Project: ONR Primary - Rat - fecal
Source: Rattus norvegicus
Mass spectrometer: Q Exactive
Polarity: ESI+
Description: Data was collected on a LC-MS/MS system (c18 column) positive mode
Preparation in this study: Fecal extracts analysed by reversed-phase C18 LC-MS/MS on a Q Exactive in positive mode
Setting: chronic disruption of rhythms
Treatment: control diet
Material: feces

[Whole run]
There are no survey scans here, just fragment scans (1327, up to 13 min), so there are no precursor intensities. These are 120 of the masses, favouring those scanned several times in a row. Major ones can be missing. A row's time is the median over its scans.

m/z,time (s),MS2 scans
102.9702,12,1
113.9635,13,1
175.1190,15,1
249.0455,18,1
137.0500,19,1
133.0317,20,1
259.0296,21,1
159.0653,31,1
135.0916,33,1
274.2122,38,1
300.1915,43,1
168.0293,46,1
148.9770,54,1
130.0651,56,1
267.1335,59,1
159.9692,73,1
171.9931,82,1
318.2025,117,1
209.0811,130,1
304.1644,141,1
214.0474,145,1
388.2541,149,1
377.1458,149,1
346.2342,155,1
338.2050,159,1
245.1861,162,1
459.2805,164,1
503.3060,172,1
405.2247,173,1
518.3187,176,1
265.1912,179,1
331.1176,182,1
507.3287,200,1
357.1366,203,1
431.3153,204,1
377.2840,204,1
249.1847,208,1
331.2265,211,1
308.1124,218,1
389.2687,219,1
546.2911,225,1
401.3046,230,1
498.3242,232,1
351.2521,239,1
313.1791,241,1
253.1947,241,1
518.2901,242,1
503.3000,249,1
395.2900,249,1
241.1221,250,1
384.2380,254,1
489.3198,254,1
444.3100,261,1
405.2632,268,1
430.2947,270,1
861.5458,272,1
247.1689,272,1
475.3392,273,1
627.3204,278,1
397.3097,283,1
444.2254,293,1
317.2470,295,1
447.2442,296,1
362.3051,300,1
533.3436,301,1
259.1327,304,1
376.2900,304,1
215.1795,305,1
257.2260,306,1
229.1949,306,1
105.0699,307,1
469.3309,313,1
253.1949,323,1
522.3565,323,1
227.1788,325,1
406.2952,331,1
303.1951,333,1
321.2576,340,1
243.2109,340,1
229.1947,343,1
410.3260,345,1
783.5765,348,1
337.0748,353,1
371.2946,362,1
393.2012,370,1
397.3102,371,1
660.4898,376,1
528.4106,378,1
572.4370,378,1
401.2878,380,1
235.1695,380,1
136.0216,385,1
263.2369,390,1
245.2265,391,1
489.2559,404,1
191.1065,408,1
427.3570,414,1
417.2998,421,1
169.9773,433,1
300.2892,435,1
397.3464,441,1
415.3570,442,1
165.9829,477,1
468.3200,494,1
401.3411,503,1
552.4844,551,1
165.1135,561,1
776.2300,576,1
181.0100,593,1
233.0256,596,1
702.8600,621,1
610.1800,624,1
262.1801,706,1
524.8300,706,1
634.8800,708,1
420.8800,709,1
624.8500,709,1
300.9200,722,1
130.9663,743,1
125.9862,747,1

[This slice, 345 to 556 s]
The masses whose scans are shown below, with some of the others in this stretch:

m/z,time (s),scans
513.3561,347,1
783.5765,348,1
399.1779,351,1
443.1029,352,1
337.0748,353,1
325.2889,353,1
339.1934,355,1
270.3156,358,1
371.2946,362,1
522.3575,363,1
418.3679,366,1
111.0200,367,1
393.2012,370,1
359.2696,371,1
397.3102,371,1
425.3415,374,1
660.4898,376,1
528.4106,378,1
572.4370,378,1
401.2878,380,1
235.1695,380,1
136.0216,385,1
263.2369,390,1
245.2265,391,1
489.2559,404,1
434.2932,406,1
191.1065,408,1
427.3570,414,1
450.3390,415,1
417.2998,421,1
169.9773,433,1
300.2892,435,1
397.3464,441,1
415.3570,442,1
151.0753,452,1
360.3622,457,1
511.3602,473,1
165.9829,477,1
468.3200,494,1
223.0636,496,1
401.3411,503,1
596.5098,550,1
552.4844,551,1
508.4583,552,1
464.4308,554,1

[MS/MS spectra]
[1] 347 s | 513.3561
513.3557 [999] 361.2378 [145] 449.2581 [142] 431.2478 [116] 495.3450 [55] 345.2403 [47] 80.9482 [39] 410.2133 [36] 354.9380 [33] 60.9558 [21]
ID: Ion formula probably C30H50NaO5+. This scan alone may not settle the call.

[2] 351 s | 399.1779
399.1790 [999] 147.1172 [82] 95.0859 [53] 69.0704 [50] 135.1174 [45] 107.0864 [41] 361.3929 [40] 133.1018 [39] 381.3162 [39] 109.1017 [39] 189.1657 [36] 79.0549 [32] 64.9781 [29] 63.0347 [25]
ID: Ion formula probably C21H28NaO6+.
Annotated peaks:
  69.0704: C5H9+
  79.0549: C6H7+
  95.0859: C7H11+
  107.0864: C8H11+
  109.1017: C8H13+
  133.1018: C10H13+
  135.1174: C10H15+
  147.1172: C11H15+
  399.1790: precursor

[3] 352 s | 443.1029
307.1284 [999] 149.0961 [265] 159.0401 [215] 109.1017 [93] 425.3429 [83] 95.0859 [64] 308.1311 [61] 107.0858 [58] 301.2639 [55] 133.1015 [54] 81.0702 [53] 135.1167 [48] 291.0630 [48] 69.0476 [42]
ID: Fragments with one fitting formula: 149.0961 C10H13O+, 133.1015 C10H13+, 109.1017 C8H13+, 107.0858 C8H11+, 95.0859 C7H11+, 81.0702 C6H9+.

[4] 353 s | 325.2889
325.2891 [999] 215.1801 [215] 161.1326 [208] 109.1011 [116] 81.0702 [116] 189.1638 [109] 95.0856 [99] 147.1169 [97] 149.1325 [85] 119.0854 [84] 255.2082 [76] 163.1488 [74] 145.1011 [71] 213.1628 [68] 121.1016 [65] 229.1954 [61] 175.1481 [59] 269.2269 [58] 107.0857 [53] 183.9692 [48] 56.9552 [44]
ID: Ion formula C24H37+; adduct and structure open.
Ranked candidates for C24H40O2 [M+H-2H2O]+:
  CC(CCC=O)C1CCC2C3C(O)CC4CCCCC4(C)C3CCC12C 0.05
  5beta-Cholanic acid, CC(CCC(=O)O)C1CCC2C3CCC4CCCCC4(C)C3CCC12C 0.04
  CC(CCCO)C1CCC2C3CC=C4CC(O)CCC4(C)C3CCC12C 0.03
  not listed 0.88
Annotated peaks:
  81.0702: C6H9+
  95.0856: C7H11+
  107.0857: C8H11+
  109.1011: C8H13+
  119.0854: C9H11+
  121.1016: C9H13+
  145.1011: C11H13+
  147.1169: C11H15+
  149.1325: C11H17+
  161.1326: C12H17+
  163.1488: C12H19+
  175.1481: C13H19+
  189.1638: C14H21+
  215.1801: C16H23+
  229.1954: C17H25+ loss of C7H12
  269.2269: C20H29+ loss of C4H8
  325.2891: precursor

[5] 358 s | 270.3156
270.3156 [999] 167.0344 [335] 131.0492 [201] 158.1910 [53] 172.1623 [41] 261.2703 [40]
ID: Ion formula probably C18H40N+.

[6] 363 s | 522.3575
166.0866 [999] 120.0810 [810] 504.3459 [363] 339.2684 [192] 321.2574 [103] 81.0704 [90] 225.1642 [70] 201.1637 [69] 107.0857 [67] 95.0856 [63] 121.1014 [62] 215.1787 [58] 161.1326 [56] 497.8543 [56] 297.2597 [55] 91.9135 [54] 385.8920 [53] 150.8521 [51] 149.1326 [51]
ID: Ion formula C33H48NO4+; adduct and structure open. Likely class: Steroids and steroid derivatives.
Annotated peaks:
  81.0704: C6H9+
  95.0856: C7H11+
  107.0857: C8H11+
  120.0810: C8H10N+
  121.1014: C9H13+
  149.1326: C11H17+
  161.1326: C12H17+
  166.0866: C9H12NO2+
  201.1637: C15H21+
  225.1642: C17H21+
  321.2574: C24H33+
  339.2684: C24H35O+
  504.3459: C33H46NO3+ loss of H2O

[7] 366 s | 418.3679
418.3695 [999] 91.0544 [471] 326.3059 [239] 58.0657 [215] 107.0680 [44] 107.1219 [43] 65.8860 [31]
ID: C27H48NO2+; most likely C27H48NO2 as [M]+. No structure assigned.
Ranked candidates for C27H48NO2 [M]+:
  C[N+](C)(CCCCCCCCCCCCCCCCCC(=O)O)Cc1ccccc1 (in silico) 0.10
  Benzyl-(1-hexyloxycarbonyl-undecyl)-dimethyl-ammonium, CCCCCCCCCCC(C(=O)OCCCCCC)[N+](C)(C)Cc1ccccc1 0.09
  COC(=O)CCCCCCCCCCCCCCCC[N+](C)(C)Cc1ccccc1 (in silico) 0.03
  not listed 0.78
Annotated peaks:
  58.0657: C3H8N+
  91.0544: C7H7+
  326.3059: C20H40NO2+ loss of C7H8
  418.3695: precursor

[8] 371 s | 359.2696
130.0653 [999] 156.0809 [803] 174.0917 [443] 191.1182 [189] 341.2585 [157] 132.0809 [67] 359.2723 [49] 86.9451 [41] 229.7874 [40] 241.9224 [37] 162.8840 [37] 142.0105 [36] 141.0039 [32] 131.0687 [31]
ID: C22H35N2O2+; most likely C22H34N2O2 as [M+H]+. No structure assigned. Likely class: Indoles and derivatives.
Ranked candidates for C22H34N2O2 [M+H]+:
  CCCCCCCCCCC(=O)NC(CO)Cc1c[nH]c2ccccc12 (in silico) 0.21
  not listed 0.79
Annotated peaks:
  130.0653: C9H8N+
  132.0809: C9H10N+
  156.0809: C11H10N+
  174.0917: C11H12NO+
  191.1182: C11H15N2O+
  341.2585: C22H33N2O+ loss of H2O
  359.2723: precursor

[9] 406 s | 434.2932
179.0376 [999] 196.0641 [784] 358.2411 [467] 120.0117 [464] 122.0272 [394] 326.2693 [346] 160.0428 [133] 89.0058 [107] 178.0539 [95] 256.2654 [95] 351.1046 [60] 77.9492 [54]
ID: C22H44NO5S+; most likely C22H43NO5S as [M+H]+. No structure assigned. Likely class: Carboxylic acids and derivatives.
Ranked candidates for C22H43NO5S [M+H]+:
  CCCCCCCCCCCCCCCC(=O)NC(CSCC(O)CO)C(=O)O 0.50
  CCCCCCCCCCCCCCCC(=O)NC(CSC(CO)CO)C(=O)O 0.09
  not listed 0.41
Annotated peaks:
  89.0058: C3H5OS+
  120.0117: C3H6NO2S+
  122.0272: C3H8NO2S+
  160.0428: C6H10NO2S+
  178.0539: C6H12NO3S+
  179.0376: C6H11O4S+
  196.0641: C6H14NO4S+
  326.2693: C19H36NO3+
  358.2411: C19H36NO3S+ loss of C3H8O2

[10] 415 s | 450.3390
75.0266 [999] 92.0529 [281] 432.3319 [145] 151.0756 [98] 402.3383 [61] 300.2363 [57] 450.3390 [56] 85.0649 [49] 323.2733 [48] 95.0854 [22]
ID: C27H48NO2S+; most likely C27H47NO2S as [M+H]+. No structure assigned.
Ranked candidates for C27H47NO2S [M+H]+:
  CSCCNC(=O)CCC(C)C1CCC2C3CCC4CC(O)CCC4(C)C3CCC12C (in silico) 0.21
  not listed 0.79
Annotated peaks:
  75.0266: C3H7S+
  85.0649: C5H9O+
  92.0529: C3H10NS+
  151.0756: C9H11O2+
  300.2363: C17H34NOS+
  323.2733: C24H35+
  402.3383: C26H44NO2+ loss of CH4S
  432.3319: C27H46NOS+ loss of H2O
  450.3390: precursor

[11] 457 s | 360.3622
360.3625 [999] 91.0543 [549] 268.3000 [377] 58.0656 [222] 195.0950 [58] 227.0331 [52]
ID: [M]+ of C25H46N: Cetalkonium, CCCCCCCCCCCCCCCC[N+](C)(C)Cc1ccccc1, or an isomer much like it. Likely class: Benzene and substituted derivatives.
Annotated peaks:
  58.0656: C3H8N+
  91.0543: C7H7+
  268.3000: C18H38N+ loss of C7H8
  360.3625: precursor

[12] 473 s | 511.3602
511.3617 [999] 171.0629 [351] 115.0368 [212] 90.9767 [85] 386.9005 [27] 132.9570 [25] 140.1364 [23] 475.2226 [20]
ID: Candidate ion formulas, none certain: C27H52NaO7+, score 0.10.

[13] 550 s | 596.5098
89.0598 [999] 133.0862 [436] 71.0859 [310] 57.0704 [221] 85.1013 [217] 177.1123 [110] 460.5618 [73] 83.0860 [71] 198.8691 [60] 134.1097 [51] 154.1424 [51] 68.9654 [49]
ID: C32H70NO8+; most likely C32H66O8 as [M+NH4]+. No structure assigned. Likely class: Organooxygen compounds.
Ranked candidates for C32H66O8 [M+NH4]+:
  CCCCCCCCCCCCCCCCCCOCCOCCOCCOCCOCCOCCOCCO 0.49
  not listed 0.51
Annotated peaks:
  57.0704: C4H9+
  71.0859: C5H11+
  83.0860: C6H11+
  85.1013: C6H13+

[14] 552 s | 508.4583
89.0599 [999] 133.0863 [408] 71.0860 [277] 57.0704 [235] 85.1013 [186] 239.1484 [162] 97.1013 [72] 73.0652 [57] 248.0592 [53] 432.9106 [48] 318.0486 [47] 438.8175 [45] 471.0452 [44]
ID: C28H62NO6+; most likely C28H58O6 as [M+NH4]+. No structure assigned. Likely class: Organooxygen compounds.
Ranked candidates for C28H58O6 [M+NH4]+:
  2-[2-[2-[2-(2-octadecoxyethoxy)ethoxy]ethoxy]ethoxy]ethanol, CCCCCCCCCCCCCCCCCCOCCOCCOCCOCCOCCO 0.49
  not listed 0.51
Annotated peaks:
  57.0704: C4H9+
  71.0860: C5H11+
  73.0652: C4H9O+
  85.1013: C6H13+
  97.1013: C7H13+
  239.1484: C10H23O6+

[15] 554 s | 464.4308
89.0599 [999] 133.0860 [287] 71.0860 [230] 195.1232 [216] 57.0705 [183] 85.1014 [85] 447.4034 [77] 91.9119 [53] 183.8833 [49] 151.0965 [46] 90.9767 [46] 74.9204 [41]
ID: Tentatively 2-[2-[2-(2-octadecoxyethoxy)ethoxy]ethoxy]ethanol, CCCCCCCCCCCCCCCCCCOCCOCCOCCOCCO or a related isomer (C26H54O5, [M+NH4]+). Likely class: Organooxygen compounds.
Annotated peaks:
  57.0705: C4H9+
  71.0860: C5H11+
  85.1014: C6H13+
  151.0965: C6H15O4+
  195.1232: C8H19O5+
  447.4034: C26H55O5+ loss of NH3

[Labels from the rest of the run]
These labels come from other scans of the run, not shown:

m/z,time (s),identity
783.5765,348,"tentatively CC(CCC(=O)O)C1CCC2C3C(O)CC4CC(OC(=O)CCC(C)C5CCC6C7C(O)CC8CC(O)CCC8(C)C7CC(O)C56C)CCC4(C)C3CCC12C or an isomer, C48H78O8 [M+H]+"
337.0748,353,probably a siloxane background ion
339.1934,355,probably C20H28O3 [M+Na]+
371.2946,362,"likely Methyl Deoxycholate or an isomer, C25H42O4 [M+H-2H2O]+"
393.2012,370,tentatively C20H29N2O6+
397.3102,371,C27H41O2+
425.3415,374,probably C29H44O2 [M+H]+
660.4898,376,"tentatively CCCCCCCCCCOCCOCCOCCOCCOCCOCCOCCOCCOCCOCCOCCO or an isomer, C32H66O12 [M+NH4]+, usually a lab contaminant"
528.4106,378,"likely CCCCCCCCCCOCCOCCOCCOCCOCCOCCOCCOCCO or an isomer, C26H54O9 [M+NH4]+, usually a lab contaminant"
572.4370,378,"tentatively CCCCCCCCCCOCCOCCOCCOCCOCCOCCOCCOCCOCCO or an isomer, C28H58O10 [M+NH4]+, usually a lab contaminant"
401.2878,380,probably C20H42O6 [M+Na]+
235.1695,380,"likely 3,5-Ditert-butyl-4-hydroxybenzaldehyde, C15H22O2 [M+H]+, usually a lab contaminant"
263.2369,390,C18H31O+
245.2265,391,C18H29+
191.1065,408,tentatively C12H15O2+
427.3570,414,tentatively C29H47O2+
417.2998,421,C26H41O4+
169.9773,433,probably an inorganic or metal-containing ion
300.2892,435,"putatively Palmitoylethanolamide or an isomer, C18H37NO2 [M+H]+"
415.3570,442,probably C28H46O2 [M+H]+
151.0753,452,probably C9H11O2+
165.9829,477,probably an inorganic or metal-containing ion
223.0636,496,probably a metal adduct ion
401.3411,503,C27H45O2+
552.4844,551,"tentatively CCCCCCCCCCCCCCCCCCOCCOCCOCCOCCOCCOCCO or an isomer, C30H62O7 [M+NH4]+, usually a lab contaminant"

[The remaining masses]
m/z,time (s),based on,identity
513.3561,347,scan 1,tentatively C30H50NaO5+
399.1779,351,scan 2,tentatively C21H28NaO6+
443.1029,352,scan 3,unlabelled
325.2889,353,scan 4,C24H37+
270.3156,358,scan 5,tentatively C18H40N+
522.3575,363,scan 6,C33H48NO4+
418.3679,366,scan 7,probably C27H48NO2 [M]+
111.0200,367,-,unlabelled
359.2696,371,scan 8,probably C22H34N2O2 [M+H]+
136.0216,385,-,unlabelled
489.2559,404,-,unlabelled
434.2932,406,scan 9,probably C22H43NO5S [M+H]+
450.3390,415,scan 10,probably C27H47NO2S [M+H]+
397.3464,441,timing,probably [M+H-H2O]+ of the molecule that gives 415.3570 (C28H46O2)
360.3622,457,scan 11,"Cetalkonium or an isomer, C25H46N [M]+, usually a lab contaminant"
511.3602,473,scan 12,unlabelled
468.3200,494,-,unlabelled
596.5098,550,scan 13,"probably C32H66O8 [M+NH4]+, in a PEG-type series, so probably a contaminant"
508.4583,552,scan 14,"probably C28H58O6 [M+NH4]+, in a PEG-type series, so probably a contaminant"
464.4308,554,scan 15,"tentatively 2-[2-[2-(2-octadecoxyethoxy)ethoxy]ethoxy]ethanol or an isomer, C26H54O5 [M+NH4]+, usually a lab contaminant"

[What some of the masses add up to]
- At 442 s, 2 masses probably come from one molecule, C28H46O2: 415.3570 [M+H]+ and 397.3464 [M+H-H2O]+.